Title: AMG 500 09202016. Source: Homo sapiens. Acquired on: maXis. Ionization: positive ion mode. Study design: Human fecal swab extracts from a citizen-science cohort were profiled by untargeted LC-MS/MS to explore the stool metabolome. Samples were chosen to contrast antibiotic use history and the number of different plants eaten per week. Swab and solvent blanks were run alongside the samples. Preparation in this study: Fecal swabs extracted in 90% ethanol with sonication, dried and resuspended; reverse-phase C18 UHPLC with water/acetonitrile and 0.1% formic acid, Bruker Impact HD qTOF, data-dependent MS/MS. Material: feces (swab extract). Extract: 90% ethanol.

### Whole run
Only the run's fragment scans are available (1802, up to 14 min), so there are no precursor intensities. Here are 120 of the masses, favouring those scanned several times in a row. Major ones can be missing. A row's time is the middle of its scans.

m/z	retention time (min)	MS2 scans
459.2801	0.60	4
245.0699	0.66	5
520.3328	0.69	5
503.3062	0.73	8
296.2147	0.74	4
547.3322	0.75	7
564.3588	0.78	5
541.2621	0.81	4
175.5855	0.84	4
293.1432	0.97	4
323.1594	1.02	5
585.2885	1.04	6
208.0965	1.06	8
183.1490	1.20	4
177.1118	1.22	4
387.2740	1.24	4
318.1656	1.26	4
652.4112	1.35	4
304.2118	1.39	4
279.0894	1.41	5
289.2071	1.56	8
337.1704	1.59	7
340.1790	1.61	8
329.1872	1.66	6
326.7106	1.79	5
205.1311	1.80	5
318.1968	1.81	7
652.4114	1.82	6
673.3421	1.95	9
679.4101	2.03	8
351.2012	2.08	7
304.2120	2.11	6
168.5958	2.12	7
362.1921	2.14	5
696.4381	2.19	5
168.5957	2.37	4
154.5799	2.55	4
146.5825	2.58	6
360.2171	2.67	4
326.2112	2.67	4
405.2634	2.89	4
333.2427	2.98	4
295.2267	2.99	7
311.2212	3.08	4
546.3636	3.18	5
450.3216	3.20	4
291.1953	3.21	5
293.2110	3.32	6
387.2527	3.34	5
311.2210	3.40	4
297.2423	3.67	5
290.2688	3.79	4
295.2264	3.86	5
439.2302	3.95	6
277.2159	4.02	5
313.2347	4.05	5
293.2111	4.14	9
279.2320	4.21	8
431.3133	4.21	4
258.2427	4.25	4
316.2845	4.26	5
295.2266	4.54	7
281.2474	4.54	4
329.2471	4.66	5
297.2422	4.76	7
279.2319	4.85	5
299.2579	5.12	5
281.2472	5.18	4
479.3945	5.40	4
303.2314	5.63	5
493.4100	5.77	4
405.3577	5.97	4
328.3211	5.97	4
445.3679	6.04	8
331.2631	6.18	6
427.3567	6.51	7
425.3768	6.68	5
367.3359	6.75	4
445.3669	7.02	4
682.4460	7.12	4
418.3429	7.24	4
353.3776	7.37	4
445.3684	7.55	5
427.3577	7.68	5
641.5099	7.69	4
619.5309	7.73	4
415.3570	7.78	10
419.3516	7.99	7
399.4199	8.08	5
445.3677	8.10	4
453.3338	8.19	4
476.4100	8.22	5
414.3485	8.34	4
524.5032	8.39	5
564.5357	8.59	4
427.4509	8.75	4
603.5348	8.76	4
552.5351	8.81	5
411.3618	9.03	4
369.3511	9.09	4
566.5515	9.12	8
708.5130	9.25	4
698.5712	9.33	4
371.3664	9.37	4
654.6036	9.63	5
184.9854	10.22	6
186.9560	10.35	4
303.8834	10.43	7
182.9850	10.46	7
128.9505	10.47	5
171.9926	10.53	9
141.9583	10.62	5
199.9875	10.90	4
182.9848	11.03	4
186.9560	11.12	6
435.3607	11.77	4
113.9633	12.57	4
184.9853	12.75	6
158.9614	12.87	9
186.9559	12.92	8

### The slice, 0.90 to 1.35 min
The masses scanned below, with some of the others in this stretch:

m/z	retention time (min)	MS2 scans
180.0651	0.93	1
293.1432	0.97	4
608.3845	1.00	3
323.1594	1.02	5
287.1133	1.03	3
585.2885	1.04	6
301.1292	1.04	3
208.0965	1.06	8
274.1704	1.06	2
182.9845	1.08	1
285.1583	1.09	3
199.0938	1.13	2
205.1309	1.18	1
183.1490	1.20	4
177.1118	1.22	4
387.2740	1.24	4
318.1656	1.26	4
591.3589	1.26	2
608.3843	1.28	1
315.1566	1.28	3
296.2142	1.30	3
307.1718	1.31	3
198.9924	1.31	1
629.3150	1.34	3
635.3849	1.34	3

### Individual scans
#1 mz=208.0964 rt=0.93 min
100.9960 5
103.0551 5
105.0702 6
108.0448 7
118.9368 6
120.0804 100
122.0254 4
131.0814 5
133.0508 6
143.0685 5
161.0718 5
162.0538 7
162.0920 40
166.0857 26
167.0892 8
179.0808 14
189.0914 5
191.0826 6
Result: Likely N-acetylphenylalanine, CC(=O)NC(Cc1ccccc1)C(=O)O (C11H13NO3, [M+H]+). Class: Carboxylic acids and derivatives. A better scan would help confirm this.
Chance of each structure for C11H13NO3 [M+H]+:
87% N-acetylphenylalanine, CC(=O)NC(Cc1ccccc1)C(=O)O
13% other
Peak formulas, by exact mass:
105.0702 = C8H9+ loss of C3H5NO3
108.0448 = C6H6NO+ loss of C5H8O2
120.0804 = C8H10N+ phenylalanine immonium
162.0538 = C9H8NO2+ loss of C2H6O
162.0920 = C10H12NO+ loss of CH2O2
166.0857 = C9H12NO2+ loss of C2H2O

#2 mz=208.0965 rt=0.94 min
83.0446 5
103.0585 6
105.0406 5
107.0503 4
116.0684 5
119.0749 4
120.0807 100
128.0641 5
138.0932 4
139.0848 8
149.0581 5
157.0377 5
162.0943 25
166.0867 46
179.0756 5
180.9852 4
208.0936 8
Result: C11H14NO3+; most likely C11H13NO3 as [M+H]+. No structure assigned. A better scan would help confirm this.
Chance of each structure for C11H13NO3 [M+H]+:
24% N-acetylphenylalanine, CC(=O)NC(Cc1ccccc1)C(=O)O
76% other
Peak formulas, by exact mass:
120.0807 = C8H10N+ loss of C3H4O3
166.0867 = C9H12NO2+ loss of C2H2O

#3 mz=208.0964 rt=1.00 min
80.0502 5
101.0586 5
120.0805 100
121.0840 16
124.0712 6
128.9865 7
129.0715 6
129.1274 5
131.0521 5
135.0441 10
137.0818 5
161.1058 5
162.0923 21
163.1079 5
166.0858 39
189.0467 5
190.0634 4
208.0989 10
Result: Likely N-acetylphenylalanine, CC(=O)NC(Cc1ccccc1)C(=O)O (C11H13NO3, [M+H]+). Class: Carboxylic acids and derivatives. A better scan would help confirm this.
Chance of each structure for C11H13NO3 [M+H]+:
86% N-acetylphenylalanine, CC(=O)NC(Cc1ccccc1)C(=O)O
14% other
Peak formulas, by exact mass:
80.0502 = C5H6N+ loss of C6H8O3
101.0586 = C5H9O2+ loss of C6H5NO
120.0805 = C8H10N+ phenylalanine immonium
135.0441 = C8H7O2+ loss of C3H7NO
166.0858 = C9H12NO2+ loss of C2H2O
208.0989 = C11H14NO3+ (precursor)

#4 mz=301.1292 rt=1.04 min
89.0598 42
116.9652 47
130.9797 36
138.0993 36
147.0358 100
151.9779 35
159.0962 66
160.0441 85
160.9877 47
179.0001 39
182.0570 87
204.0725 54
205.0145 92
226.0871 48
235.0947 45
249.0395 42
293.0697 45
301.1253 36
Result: Low-mass fragments fit 89.0598 C4H9O2+.

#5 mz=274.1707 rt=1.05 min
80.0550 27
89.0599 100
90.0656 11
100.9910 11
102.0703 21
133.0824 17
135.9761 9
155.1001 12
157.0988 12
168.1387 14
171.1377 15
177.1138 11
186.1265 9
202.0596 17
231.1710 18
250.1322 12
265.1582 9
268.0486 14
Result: No annotation.

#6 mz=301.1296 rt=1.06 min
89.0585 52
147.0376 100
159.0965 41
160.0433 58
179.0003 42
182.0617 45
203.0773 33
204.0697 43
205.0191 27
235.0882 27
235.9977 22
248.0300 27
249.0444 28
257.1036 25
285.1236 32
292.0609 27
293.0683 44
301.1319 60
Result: No confident match or formula.

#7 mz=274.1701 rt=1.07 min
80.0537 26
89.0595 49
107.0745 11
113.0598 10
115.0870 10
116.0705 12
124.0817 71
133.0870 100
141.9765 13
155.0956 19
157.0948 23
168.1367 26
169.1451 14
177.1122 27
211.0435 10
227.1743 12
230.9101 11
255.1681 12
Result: Low-mass fragments fit 115.0870 C5H11N2O+.

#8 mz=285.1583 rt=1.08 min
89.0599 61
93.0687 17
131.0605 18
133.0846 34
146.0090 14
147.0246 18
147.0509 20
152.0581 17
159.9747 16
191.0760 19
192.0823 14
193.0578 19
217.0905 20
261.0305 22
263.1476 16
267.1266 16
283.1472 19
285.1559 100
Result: Low-mass fragments fit 131.0605 C8H7N2+, 89.0599 C4H9O2+.

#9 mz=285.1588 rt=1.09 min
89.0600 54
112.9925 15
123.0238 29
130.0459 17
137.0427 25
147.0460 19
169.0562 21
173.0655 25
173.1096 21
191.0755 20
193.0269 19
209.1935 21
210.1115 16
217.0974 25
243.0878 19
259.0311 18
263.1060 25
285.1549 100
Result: Low-mass fragments fit 89.0600 C4H9O2+.

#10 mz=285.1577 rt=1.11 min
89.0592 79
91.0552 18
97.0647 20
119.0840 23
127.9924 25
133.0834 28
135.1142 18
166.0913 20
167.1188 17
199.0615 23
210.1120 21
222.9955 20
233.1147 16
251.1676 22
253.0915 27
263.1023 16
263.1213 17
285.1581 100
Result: Low-mass fragments fit 97.0647 C6H9O+, 89.0592 C4H9O2+.

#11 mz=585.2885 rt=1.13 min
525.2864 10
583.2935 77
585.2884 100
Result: Ion formula probably C24H50KO13+. Another ion of the same compound would help confirm this.

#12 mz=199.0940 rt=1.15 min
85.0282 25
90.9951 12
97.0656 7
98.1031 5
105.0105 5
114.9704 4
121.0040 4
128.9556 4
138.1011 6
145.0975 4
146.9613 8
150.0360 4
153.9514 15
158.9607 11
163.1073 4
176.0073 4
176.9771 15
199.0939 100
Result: Ion formula probably C8H16NaO4+. Another ion of the same compound would help confirm this.

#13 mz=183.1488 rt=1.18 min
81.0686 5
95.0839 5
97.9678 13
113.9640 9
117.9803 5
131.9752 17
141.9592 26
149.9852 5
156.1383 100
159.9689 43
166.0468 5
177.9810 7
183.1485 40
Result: C10H19N2O+; most likely C10H18N2O as [M+H]+. No structure assigned.
Peak formulas, by exact mass:
156.1383 = C9H18NO+ loss of HCN
183.1485 = C10H19N2O+ (precursor)

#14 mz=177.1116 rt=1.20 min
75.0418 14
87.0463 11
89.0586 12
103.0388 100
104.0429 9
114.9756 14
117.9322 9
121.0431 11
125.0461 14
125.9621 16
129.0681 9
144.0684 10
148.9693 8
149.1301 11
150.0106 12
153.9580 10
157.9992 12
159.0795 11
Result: Composition C8H17O4+; not identified further. A better scan would help confirm this. Some main peaks are unassigned, so the spectrum may be mixed.

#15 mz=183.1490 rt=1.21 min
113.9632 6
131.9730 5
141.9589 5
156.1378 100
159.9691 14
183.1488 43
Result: C10H19N2O+; most likely C10H18N2O as [M+H]+. No structure assigned.
Peak formulas, by exact mass:
156.1378 = C9H18NO+ loss of HCN
183.1488 = C10H19N2O+ (precursor)

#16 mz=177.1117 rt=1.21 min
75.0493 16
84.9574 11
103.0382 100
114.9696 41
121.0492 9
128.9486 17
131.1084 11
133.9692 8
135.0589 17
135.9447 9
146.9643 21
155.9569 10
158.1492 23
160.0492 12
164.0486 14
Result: Ion formula probably C8H17O4+. May be an in-source fragment. Some main peaks are unassigned, so the spectrum may be mixed.

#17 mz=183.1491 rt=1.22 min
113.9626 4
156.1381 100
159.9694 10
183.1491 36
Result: C10H19N2O+; most likely C10H18N2O as [M+H]+. No structure assigned.
Peak formulas, by exact mass:
156.1381 = C9H18NO+ loss of HCN
183.1491 = C10H19N2O+ (precursor)

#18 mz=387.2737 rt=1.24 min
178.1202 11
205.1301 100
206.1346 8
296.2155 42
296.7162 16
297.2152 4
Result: Appears at about the same time as scan 13, and the two masses fit one molecule, C10H18N2O, as [M+H]+ there and [2M+Na]+ here. The ion is then C20H36N4NaO2+.
Peak formulas, by exact mass:
178.1202 = C9H17NNaO+
205.1301 = C10H18N2NaO+ loss of C10H18N2O

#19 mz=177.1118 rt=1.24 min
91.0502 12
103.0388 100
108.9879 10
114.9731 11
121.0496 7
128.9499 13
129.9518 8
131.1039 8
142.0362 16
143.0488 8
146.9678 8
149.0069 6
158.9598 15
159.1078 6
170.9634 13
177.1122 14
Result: Composition C8H17O4+; not identified further. May be an in-source fragment.
Peak formulas, by exact mass:
103.0388 = C4H7O3+ loss of C4H10O
121.0496 = C4H9O4+ loss of C4H8
177.1122 = C8H17O4+ (precursor)

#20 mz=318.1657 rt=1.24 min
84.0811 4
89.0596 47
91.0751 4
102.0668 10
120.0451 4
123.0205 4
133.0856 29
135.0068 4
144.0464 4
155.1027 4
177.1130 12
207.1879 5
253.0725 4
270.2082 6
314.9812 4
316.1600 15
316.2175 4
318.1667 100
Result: Ion formula probably C13H24N3O6+.
Peak formulas, by exact mass:
84.0811 = C5H10N+
89.0596 = C4H9O2+
91.0751 = C4H11O2+
102.0668 = C3H8N3O+
120.0451 = C7H6NO+
133.0856 = C6H13O3+ loss of C7H11N3O3
318.1667 = C13H24N3O6+ (precursor)

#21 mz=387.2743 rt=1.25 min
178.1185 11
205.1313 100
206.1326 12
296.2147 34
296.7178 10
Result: Appears at about the same time as scan 13, and together they fit one molecule, C10H18N2O, as [M+H]+ there and [2M+Na]+ here. The ion is then C20H36N4NaO2+.
Peak formulas, by exact mass:
205.1313 = C10H18N2NaO+ loss of C10H18N2O

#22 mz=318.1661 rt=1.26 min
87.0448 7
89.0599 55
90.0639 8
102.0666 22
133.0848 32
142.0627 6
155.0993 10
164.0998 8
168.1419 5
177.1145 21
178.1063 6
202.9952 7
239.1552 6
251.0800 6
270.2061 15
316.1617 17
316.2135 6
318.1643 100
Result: Low-mass fragments fit 89.0599 C4H9O2+.

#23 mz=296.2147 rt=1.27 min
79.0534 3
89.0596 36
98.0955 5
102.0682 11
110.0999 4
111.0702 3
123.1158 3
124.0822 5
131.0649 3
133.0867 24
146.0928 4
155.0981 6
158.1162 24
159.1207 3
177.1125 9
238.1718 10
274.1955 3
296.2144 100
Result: Low-mass fragments fit 89.0596 C4H9O2+.

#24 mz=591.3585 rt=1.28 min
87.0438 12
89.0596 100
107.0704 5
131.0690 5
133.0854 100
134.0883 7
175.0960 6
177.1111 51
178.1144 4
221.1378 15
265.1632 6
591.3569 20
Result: C26H54O14, seen as [M+H]+. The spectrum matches HO-PEG13-OH, OCCOCCOCCOCCOCCOCCOCCOCCOCCOCCOCCOCCOCCO (MSI level 2). No standard was run, so an isomer is possible.
Peak formulas, by exact mass:
87.0438 = C4H7O2+
89.0596 = C4H9O2+ (piece *CCOCCO)
133.0854 = C6H13O3+ (piece *CCOCCOCCO)
175.0960 = C8H15O4+
177.1111 = C8H17O4+ (piece *CCOCCOCCOCCO)
221.1378 = C10H21O5+ (piece *CCOCCOCCOCCOCCO)
265.1632 = C12H25O6+ (piece *CCOCCOCCOCCOCCOCCO)
591.3569 = C26H55O14+ (precursor)

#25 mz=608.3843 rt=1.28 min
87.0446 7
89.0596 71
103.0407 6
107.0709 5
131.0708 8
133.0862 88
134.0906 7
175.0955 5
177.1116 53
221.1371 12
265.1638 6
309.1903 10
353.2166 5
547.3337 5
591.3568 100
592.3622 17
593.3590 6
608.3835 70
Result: Comes out with scan 24, and together they fit one molecule, C26H54O14, as [M+H]+ there and [M+NH4]+ here. Likely HO-PEG13-OH, OCCOCCOCCOCCOCCOCCOCCOCCOCCOCCOCCOCCOCCO (C26H54O14, [M+NH4]+). Class: Organooxygen compounds.
Chance of each structure for C26H54O14 [M+NH4]+:
86% HO-PEG13-OH, OCCOCCOCCOCCOCCOCCOCCOCCOCCOCCOCCOCCOCCO
14% other
Peak formulas, by exact mass:
87.0446 = C4H7O2+
89.0596 = C4H9O2+ (piece *CCOCCO)
107.0709 = C4H11O3+ (piece *OCCOCCO)
131.0708 = C6H11O3+
133.0862 = C6H13O3+ (piece *CCOCCOCCO)
175.0955 = C8H15O4+
177.1116 = C8H17O4+ (piece *CCOCCOCCOCCO)
221.1371 = C10H21O5+ (piece *CCOCCOCCOCCOCCO)
265.1638 = C12H25O6+ (piece *CCOCCOCCOCCOCCOCCO)
309.1903 = C14H29O7+ (piece *CCOCCOCCOCCOCCOCCOCCO)
591.3568 = C26H55O14+ loss of NH3
608.3835 = C26H58NO14+ (precursor)

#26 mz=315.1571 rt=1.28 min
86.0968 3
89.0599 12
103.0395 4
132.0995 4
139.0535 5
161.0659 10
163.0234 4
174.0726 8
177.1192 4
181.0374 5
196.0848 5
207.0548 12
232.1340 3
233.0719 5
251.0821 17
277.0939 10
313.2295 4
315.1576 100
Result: Low-mass fragments fit 89.0599 C4H9O2+, 86.0968 C5H12N+.

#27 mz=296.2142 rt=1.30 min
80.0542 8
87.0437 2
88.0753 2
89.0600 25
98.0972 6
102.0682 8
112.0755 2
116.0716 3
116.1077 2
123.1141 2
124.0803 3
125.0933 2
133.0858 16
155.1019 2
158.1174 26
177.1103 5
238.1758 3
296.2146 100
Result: Low-mass fragments fit 89.0600 C4H9O2+, 88.0753 C4H10NO+, 87.0437 C4H7O2+.

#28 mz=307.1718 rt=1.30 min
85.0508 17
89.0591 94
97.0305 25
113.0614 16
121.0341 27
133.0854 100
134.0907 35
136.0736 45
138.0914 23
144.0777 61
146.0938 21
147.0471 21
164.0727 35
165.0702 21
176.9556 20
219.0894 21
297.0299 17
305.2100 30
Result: Low-mass fragments fit 89.0591 C4H9O2+.

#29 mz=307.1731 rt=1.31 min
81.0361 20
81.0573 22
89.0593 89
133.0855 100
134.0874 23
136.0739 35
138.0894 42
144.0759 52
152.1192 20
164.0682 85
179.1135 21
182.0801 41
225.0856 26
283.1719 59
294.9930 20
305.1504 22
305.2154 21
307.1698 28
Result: Low-mass fragments fit 133.0855 C6H13O3+, 89.0593 C4H9O2+.

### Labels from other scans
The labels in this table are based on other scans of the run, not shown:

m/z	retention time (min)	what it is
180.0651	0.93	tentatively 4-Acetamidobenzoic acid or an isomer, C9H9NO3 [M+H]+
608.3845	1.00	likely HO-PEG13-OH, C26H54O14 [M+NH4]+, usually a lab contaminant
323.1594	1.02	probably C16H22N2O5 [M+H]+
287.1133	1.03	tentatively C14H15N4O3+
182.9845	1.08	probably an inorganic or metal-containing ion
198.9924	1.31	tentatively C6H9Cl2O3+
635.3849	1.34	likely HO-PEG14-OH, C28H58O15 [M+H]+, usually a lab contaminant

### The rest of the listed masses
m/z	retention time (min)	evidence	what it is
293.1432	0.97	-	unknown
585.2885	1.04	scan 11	tentatively C24H50KO13+
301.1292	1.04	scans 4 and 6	unknown
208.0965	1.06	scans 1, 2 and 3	likely N-acetylphenylalanine, C11H13NO3 [M+H]+
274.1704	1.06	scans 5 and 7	unknown
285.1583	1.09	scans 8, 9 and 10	unknown
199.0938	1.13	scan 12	tentatively C8H16NaO4+
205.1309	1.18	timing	probably [M+Na]+ of the molecule that gives 183.1490 (C10H18N2O)
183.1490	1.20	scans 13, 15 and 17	probably C10H18N2O [M+H]+
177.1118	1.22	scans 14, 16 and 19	probably C8H17O4+ (the spectrum may be mixed)
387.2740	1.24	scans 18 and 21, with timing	probably [2M+Na]+ of the molecule that gives 183.1490 (C10H18N2O)
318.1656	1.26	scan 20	tentatively C13H24N3O6+
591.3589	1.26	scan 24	putatively HO-PEG13-OH, C26H54O14 [M+H]+, usually a lab contaminant
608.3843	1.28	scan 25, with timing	probably [M+NH4]+ of the molecule that gives 591.3589 (putatively HO-PEG13-OH), usually a lab contaminant
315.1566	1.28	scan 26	unknown
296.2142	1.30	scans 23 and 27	unknown
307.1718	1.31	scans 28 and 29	unknown
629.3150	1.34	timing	probably [M+K]+ of the molecule that gives 591.3589 (putatively HO-PEG13-OH), usually a lab contaminant

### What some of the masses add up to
- At 1.20 min, 3 masses probably come from one molecule, C10H18N2O: 183.1490 [M+H]+, 205.1309 [M+Na]+ and 387.2740 [2M+Na]+.
- At 1.26 min, 3 masses probably come from one molecule, putatively HO-PEG13-OH (C26H54O14), usually a lab contaminant: 591.3589 [M+H]+, 608.3843 [M+NH4]+ and 629.3150 [M+K]+.